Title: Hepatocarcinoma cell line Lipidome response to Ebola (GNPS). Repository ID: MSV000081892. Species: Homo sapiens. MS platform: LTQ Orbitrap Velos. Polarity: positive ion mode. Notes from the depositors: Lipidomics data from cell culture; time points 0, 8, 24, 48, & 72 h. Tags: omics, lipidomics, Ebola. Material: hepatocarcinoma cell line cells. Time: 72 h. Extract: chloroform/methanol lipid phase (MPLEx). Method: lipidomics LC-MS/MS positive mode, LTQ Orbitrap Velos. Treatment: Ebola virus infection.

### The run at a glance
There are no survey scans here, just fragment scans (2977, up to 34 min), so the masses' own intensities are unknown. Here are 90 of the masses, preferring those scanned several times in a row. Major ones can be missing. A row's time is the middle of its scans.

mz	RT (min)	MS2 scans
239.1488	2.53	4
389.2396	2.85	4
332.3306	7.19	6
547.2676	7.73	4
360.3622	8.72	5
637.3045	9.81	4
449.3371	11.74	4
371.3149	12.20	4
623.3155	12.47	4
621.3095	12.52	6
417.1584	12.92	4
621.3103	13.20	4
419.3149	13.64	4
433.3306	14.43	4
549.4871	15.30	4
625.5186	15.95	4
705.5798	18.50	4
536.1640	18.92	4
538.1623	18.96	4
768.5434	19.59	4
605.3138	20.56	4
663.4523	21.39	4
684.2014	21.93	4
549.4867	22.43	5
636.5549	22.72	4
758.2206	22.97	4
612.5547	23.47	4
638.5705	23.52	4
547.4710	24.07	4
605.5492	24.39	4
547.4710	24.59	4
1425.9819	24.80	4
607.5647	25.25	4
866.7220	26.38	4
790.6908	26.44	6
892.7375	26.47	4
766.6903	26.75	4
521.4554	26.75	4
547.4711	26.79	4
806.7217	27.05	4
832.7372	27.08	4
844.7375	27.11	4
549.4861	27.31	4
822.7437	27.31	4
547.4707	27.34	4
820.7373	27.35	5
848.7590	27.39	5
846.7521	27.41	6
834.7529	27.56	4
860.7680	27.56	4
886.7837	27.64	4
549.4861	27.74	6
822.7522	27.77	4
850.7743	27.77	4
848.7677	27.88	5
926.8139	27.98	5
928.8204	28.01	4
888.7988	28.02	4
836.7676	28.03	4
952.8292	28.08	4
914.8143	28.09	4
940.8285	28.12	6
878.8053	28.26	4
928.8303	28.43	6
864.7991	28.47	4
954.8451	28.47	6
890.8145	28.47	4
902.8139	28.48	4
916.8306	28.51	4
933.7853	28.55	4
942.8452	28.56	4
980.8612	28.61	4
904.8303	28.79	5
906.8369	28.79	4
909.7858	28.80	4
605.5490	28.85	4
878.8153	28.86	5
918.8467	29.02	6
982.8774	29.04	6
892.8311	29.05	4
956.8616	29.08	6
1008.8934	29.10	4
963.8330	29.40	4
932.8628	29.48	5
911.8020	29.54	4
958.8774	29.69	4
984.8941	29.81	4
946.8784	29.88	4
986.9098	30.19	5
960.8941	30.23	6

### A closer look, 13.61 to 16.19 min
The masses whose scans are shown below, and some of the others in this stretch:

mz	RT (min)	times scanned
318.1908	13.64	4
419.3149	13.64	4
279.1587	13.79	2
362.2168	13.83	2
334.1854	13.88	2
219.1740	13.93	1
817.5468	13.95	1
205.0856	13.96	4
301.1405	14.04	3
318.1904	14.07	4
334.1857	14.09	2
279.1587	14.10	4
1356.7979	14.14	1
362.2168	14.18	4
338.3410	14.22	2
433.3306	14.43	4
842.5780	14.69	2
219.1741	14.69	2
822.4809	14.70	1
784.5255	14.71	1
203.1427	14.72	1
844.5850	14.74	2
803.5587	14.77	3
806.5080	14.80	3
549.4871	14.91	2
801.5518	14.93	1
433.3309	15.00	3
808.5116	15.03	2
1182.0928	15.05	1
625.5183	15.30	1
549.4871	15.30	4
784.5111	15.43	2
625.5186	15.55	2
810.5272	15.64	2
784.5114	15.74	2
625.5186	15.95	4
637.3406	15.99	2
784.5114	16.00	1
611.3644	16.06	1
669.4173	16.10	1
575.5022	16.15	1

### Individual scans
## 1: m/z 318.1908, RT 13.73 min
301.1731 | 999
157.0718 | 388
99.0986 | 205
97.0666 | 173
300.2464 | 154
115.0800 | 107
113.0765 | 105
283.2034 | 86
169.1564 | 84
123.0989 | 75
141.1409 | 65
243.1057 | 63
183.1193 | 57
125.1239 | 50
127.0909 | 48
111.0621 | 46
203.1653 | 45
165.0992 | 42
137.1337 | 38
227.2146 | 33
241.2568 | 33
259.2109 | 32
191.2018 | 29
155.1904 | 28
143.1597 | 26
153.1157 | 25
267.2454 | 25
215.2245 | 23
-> The ion is C15H28NO6+. This scan alone may not settle the call. Some main peaks are unassigned, so the spectrum may be mixed.

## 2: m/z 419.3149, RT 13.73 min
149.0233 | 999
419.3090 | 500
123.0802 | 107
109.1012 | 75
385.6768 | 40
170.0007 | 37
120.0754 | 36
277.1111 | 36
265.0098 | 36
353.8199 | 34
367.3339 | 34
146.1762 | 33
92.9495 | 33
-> Ranked ion formulas (unconfirmed): C26H43O4+, score 0.68. Top candidate: [M+H]+ of C26H42O4. If C26H43O4+: fragment formulas: 149.0233 C8H5O3+, 123.0802 C8H11O+, 109.1012 C8H13+.

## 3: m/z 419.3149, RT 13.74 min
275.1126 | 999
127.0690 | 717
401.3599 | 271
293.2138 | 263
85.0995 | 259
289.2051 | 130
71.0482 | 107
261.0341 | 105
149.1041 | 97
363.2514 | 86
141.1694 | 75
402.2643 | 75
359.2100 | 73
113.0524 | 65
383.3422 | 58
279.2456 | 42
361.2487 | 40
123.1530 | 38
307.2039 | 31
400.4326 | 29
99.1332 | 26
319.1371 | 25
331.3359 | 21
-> The ion is C26H43O4+. This scan alone may not settle the call. Some main peaks are unassigned, so the spectrum may be mixed.

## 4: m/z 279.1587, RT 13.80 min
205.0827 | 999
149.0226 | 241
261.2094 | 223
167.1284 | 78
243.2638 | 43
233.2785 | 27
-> Tentative composition C16H23O4+. Some main peaks are unassigned, so the spectrum may be mixed.

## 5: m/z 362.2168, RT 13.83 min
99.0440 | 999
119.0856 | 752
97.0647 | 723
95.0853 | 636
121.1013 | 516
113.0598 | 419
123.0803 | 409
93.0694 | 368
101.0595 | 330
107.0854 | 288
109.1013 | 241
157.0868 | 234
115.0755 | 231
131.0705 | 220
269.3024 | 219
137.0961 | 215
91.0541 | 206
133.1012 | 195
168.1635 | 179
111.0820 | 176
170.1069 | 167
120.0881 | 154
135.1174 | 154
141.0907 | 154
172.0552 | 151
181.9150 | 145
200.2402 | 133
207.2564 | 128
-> Tentative composition C17H32NO7+.
Peak formulas, by exact mass: m/z 91.0541 C7H7+; m/z 93.0694 C7H9+; m/z 95.0853 C7H11+; m/z 97.0647 C6H9O+; m/z 99.0440 C5H7O2+; m/z 101.0595 C5H9O2+; m/z 107.0854 C8H11+; m/z 109.1013 C8H13+; m/z 113.0598 C6H9O2+; m/z 115.0755 C6H11O2+; m/z 119.0856 C9H11+; m/z 121.1013 C9H13+; m/z 123.0803 C8H11O+; m/z 131.0705 C6H11O3+; m/z 133.1012 C10H13+; m/z 135.1174 C10H15+; m/z 137.0961 C9H13O+; m/z 141.0907 C8H13O2+; m/z 157.0868 C8H13O3+

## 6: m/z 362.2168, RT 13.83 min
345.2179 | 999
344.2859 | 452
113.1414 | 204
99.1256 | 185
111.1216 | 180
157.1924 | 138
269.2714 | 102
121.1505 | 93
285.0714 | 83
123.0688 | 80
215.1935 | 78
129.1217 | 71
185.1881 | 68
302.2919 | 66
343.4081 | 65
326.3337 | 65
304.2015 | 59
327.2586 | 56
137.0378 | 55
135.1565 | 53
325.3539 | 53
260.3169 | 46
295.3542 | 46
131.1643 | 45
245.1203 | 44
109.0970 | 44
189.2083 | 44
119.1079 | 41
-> The ion is C17H32NO7+. This scan alone may not settle the call. Some main peaks are unassigned, so the spectrum may be mixed.

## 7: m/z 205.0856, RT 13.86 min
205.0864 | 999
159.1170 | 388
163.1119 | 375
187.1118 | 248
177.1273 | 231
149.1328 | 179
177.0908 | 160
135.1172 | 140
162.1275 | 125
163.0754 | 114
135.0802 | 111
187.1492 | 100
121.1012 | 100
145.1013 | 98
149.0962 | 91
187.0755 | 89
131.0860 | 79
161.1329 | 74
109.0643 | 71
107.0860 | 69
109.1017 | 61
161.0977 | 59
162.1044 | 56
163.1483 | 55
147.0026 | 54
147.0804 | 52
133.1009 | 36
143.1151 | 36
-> Tentative composition C12H13O3+. This scan alone may not settle the call.

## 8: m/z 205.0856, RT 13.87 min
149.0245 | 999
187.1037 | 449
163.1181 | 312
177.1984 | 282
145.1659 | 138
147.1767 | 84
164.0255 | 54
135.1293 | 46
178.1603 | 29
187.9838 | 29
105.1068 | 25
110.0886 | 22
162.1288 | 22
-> Tentative composition C12H13O3+. This scan alone may not settle the call. Some main peaks are unassigned, so the spectrum may be mixed.

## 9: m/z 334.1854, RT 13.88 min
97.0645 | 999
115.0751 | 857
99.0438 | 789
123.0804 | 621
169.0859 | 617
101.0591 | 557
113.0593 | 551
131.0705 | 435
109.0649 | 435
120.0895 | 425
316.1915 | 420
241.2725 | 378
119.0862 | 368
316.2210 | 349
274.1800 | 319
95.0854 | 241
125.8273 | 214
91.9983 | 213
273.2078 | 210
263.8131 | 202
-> Tentative composition C15H28NO7+. The call may need more than this one scan.
Peak formulas, by exact mass: m/z 95.0854 C7H11+; m/z 97.0645 C6H9O+; m/z 99.0438 C5H7O2+; m/z 101.0591 C5H9O2+; m/z 109.0649 C7H9O+; m/z 113.0593 C6H9O2+; m/z 115.0751 C6H11O2+; m/z 119.0862 C9H11+; m/z 123.0804 C8H11O+; m/z 131.0705 C6H11O3+; m/z 169.0859 C9H13O3+

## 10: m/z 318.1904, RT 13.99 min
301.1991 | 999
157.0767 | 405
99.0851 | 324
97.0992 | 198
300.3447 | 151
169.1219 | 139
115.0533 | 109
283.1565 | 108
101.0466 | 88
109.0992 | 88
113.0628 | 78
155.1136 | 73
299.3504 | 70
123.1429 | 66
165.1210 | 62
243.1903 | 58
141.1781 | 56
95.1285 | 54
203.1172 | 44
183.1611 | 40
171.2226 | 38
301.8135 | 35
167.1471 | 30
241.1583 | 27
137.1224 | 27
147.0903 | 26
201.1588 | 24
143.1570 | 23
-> The ion is C15H28NO6+. This scan alone may not settle the call. Some main peaks are unassigned, so the spectrum may be mixed.

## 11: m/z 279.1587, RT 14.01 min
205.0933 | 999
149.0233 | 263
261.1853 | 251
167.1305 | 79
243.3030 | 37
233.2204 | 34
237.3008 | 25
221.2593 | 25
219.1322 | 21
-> The ion is C16H23O4+. This scan alone may not settle the call. Some main peaks are unassigned, so the spectrum may be mixed.

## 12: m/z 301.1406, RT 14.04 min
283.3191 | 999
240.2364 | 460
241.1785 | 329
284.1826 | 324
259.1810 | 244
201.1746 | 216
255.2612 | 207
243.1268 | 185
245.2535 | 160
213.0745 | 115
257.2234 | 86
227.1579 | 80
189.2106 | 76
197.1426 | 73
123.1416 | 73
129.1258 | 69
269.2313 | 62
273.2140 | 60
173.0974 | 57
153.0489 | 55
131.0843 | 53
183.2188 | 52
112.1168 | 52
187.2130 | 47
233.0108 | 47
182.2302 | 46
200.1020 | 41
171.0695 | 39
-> Tentative composition C16H22NaO4+. This scan alone may not settle the call. Some main peaks are unassigned, so the spectrum may be mixed.

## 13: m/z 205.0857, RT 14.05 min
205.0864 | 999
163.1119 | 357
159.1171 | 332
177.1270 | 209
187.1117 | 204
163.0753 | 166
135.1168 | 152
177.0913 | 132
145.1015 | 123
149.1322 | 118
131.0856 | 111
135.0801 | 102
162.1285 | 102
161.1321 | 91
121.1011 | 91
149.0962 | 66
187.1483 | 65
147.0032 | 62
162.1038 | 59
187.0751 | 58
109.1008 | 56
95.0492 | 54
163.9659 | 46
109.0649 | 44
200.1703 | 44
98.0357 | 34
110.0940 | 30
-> Tentative composition C12H13O3+. This scan alone may not settle the call.

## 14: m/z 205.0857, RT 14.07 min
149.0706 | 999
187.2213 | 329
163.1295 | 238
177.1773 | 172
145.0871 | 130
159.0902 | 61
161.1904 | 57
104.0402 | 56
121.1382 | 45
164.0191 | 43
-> Tentative composition C12H13O3+. This scan alone may not settle the call. Some main peaks are unassigned, so the spectrum may be mixed.

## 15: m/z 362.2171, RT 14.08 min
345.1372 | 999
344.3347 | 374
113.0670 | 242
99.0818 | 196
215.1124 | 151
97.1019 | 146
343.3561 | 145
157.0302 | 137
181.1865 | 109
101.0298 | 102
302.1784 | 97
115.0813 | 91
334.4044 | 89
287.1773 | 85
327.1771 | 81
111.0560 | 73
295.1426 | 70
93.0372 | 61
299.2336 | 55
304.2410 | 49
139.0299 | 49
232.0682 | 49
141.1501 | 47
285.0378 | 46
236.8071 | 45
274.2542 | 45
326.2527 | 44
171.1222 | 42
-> The ion is C17H32NO7+. This scan alone may not settle the call. Some main peaks are unassigned, so the spectrum may be mixed.

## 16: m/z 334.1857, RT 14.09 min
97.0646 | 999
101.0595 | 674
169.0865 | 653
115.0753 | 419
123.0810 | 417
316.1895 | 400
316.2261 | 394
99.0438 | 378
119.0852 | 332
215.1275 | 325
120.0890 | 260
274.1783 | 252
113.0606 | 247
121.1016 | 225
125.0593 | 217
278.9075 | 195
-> Tentative composition C15H28NO7+. The call may need more than this one scan.
Peak formulas, by exact mass: m/z 97.0646 C6H9O+; m/z 99.0438 C5H7O2+; m/z 101.0595 C5H9O2+; m/z 113.0606 C6H9O2+; m/z 115.0753 C6H11O2+; m/z 119.0852 C9H11+; m/z 121.1016 C9H13+; m/z 123.0810 C8H11O+; m/z 125.0593 C7H9O2+; m/z 169.0865 C9H13O3+; m/z 215.1275 C11H19O4+

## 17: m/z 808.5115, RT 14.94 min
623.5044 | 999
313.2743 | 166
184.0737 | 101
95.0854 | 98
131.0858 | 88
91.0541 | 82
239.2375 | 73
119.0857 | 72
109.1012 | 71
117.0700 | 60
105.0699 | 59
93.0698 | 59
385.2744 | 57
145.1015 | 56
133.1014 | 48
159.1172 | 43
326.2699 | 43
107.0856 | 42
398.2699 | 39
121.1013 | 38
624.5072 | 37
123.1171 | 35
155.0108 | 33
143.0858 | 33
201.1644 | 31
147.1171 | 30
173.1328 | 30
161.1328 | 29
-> PS 38:6, C44H74NO10P, [M+H]+; phosphatidylserine by its class-specific fragments.
Peak formulas, by exact mass: m/z 91.0541 C7H7+; m/z 93.0698 C7H9+; m/z 95.0854 C7H11+; m/z 105.0699 C8H9+; m/z 107.0856 C8H11+; m/z 109.1012 C8H13+; m/z 117.0700 C9H9+; m/z 119.0857 C9H11+; m/z 131.0858 C10H11+; m/z 133.1014 C10H13+; m/z 145.1015 C11H13+; m/z 159.1172 C12H15+; m/z 239.2375 C16H31O+; m/z 313.2743 C19H37O3+; m/z 326.2699 C19H36NO3+; m/z 385.2744 C25H37O3+; m/z 623.5044 C41H67O4+

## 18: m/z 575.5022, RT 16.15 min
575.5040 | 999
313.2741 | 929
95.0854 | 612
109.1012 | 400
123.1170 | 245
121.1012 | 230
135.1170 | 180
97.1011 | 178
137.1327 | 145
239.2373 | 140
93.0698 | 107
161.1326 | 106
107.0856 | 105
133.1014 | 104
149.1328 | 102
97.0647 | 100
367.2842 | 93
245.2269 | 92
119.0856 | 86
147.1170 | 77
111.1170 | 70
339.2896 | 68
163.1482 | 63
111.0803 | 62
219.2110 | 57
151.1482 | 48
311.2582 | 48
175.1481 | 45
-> The ion is C37H67O4+. Class: Glycerolipids.
Peak formulas, by exact mass: m/z 93.0698 C7H9+; m/z 95.0854 C7H11+; m/z 97.0647 C6H9O+; m/z 97.1011 C7H13+; m/z 107.0856 C8H11+; m/z 109.1012 C8H13+; m/z 111.0803 C7H11O+; m/z 111.1170 C8H15+; m/z 119.0856 C9H11+; m/z 121.1012 C9H13+; m/z 123.1170 C9H15+; m/z 133.1014 C10H13+; m/z 135.1170 C10H15+; m/z 137.1327 C10H17+; m/z 147.1170 C11H15+; m/z 149.1328 C11H17+; m/z 151.1482 C11H19+; m/z 161.1326 C12H17+; m/z 163.1482 C12H19+; m/z 175.1481 C13H19+; m/z 219.2110 C16H27+; m/z 239.2373 C16H31O+; m/z 245.2269 C18H29+; m/z 311.2582 C19H35O3+; m/z 313.2741 C19H37O3+; m/z 339.2896 C21H39O3+; m/z 367.2842 C22H39O4+; m/z 575.5040 C37H67O4+ precursor

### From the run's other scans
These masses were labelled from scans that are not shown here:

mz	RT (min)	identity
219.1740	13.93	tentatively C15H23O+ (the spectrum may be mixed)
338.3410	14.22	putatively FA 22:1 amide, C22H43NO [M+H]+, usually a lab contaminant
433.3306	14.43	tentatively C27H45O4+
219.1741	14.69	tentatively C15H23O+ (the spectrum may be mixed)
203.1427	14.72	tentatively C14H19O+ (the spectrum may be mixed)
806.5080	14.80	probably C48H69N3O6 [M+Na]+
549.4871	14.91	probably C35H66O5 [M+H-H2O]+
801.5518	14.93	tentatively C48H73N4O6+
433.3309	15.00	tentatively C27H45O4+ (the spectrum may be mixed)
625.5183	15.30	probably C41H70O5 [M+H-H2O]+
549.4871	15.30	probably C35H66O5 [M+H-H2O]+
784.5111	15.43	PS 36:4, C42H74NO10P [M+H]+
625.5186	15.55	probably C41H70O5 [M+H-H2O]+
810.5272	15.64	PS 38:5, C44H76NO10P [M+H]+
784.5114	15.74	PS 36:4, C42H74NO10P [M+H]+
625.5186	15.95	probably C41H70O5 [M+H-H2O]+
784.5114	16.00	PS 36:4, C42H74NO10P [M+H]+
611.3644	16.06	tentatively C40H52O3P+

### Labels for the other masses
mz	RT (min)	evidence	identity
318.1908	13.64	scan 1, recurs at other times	probably C15H28NO6+ (the spectrum may be mixed) (perhaps background, or a peak's tail)
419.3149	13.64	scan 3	probably C26H43O4+ (the spectrum may be mixed)
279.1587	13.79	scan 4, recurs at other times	tentatively C16H23O4+ (the spectrum may be mixed) (perhaps background, or a peak's tail)
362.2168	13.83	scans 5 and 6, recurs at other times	tentatively C17H32NO7+ (perhaps background, or a peak's tail)
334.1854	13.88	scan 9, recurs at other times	tentatively C15H28NO7+ (perhaps background, or a peak's tail)
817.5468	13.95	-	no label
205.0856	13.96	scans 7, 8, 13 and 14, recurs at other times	tentatively C12H13O3+ (perhaps background, or a peak's tail)
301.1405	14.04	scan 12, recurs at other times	tentatively C16H22NaO4+ (the spectrum may be mixed) (perhaps background, or a peak's tail)
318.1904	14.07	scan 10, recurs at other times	probably C15H28NO6+ (the spectrum may be mixed) (perhaps background, or a peak's tail)
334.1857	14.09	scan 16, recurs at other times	tentatively C15H28NO7+ (perhaps background, or a peak's tail)
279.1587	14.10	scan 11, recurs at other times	probably C16H23O4+ (the spectrum may be mixed) (perhaps background, or a peak's tail)
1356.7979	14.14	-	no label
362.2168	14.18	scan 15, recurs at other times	probably C17H32NO7+ (the spectrum may be mixed) (perhaps background, or a peak's tail)
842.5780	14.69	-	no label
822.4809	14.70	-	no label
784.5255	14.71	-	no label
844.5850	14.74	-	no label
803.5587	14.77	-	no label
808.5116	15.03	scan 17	PS 38:6, C44H74NO10P [M+H]+
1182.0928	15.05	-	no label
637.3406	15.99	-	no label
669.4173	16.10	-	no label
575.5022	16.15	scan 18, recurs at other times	C37H67O4+ (perhaps background, or a peak's tail)